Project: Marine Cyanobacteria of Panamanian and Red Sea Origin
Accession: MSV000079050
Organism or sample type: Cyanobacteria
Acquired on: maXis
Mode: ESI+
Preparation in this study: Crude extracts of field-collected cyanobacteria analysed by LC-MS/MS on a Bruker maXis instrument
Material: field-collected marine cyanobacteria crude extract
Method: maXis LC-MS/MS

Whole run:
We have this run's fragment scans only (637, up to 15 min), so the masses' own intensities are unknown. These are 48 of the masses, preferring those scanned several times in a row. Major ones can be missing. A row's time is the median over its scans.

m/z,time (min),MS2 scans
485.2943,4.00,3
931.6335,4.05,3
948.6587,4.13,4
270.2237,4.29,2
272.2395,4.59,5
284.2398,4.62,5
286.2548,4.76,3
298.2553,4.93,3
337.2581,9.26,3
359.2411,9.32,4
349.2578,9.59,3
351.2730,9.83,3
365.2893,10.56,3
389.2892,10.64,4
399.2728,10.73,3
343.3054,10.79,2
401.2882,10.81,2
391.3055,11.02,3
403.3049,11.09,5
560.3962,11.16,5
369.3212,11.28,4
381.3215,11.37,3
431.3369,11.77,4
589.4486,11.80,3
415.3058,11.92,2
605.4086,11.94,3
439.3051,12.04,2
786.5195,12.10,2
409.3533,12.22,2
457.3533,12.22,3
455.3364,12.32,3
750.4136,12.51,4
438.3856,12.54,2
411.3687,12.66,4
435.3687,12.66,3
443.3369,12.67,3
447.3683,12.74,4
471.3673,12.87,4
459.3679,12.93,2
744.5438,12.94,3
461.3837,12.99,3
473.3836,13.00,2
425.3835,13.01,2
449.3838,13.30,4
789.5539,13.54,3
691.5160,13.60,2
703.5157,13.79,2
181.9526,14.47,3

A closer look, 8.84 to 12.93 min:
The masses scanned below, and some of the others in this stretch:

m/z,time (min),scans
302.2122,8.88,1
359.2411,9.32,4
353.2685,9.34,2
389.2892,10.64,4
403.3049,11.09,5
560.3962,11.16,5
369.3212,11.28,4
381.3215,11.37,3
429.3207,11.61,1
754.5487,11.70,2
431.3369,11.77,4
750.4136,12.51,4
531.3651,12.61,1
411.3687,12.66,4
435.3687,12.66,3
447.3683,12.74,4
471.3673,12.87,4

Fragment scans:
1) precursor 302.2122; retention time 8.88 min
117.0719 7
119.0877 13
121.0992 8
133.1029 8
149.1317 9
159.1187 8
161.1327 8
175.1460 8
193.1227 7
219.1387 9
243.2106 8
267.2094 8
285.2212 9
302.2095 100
Ion formula probably C19H28NO2+. A better scan would help confirm this.

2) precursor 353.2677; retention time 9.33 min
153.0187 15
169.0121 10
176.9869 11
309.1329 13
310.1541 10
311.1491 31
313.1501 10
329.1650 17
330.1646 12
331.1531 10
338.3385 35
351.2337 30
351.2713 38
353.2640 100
Composition C19H38NaO4+; not identified further. This ion alone may not settle the call. Much of the strong signal is not assigned to this ion.

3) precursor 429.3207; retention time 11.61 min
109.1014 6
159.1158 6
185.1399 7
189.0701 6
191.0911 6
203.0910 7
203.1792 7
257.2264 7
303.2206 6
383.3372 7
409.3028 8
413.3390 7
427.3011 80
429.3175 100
Ion formula probably C24H45O6+.

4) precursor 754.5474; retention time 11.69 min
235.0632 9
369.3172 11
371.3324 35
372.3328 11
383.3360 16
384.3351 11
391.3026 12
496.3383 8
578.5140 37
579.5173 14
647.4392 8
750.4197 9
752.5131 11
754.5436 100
Ion C40H77NNaO10+, likely [M+Na]+ of C40H77NO10; structure open. This ion alone may not settle the call. Estimated probability 0.73.

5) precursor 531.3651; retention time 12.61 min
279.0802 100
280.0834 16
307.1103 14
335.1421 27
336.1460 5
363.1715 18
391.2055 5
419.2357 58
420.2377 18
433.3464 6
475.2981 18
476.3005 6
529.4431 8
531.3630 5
Ion C32H52O4P+, likely [M+H]+ of C32H51O4P; structure open. Estimated probability 0.96.
Peak assignments:
307.1103: C16H20O4P+
335.1421: C18H24O4P+
363.1715: C20H28O4P+
391.2055: C22H32O4P+
419.2357: C24H36O4P+
475.2981: C28H44O4P+
531.3630: C32H52O4P+ (precursor)
Possible structures for C32H51O4P [M+H]+ (probability):
CCOP(=O)(Oc1c(C(C)(C)C)cc(C)cc1C(C)(C)C)Oc1c(C(C)(C)C)cc(C)cc1C(C)(C)C (in silico): 0.09
bis(2,4-ditert-butyl-6-methylphenyl) ethyl phosphate, CCOP(=O)(Oc1c(C)cc(C(C)(C)C)cc1C(C)(C)C)Oc1c(C)cc(C(C)(C)C)cc1C(C)(C)C: 0.08
something else: 0.83

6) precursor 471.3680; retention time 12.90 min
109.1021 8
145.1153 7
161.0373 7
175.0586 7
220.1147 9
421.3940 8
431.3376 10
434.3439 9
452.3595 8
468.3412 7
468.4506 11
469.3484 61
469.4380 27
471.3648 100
Ion formula probably C27H51O6+.

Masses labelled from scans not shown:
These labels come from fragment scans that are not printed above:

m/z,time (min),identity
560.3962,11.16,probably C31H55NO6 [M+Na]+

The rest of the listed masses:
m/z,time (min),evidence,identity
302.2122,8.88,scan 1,tentatively C19H28NO2+
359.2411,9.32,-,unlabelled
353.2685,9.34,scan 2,probably C19H38NaO4+ (the spectrum may be mixed)
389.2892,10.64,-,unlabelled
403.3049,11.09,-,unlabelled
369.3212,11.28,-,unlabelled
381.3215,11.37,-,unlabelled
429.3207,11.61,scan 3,tentatively C24H45O6+
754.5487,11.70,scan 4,probably C40H77NO10 [M+Na]+
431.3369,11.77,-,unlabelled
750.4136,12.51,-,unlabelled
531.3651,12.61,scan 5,probably C32H51O4P [M+H]+
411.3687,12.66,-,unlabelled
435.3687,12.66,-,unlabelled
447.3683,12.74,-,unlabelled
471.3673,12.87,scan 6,tentatively C27H51O6+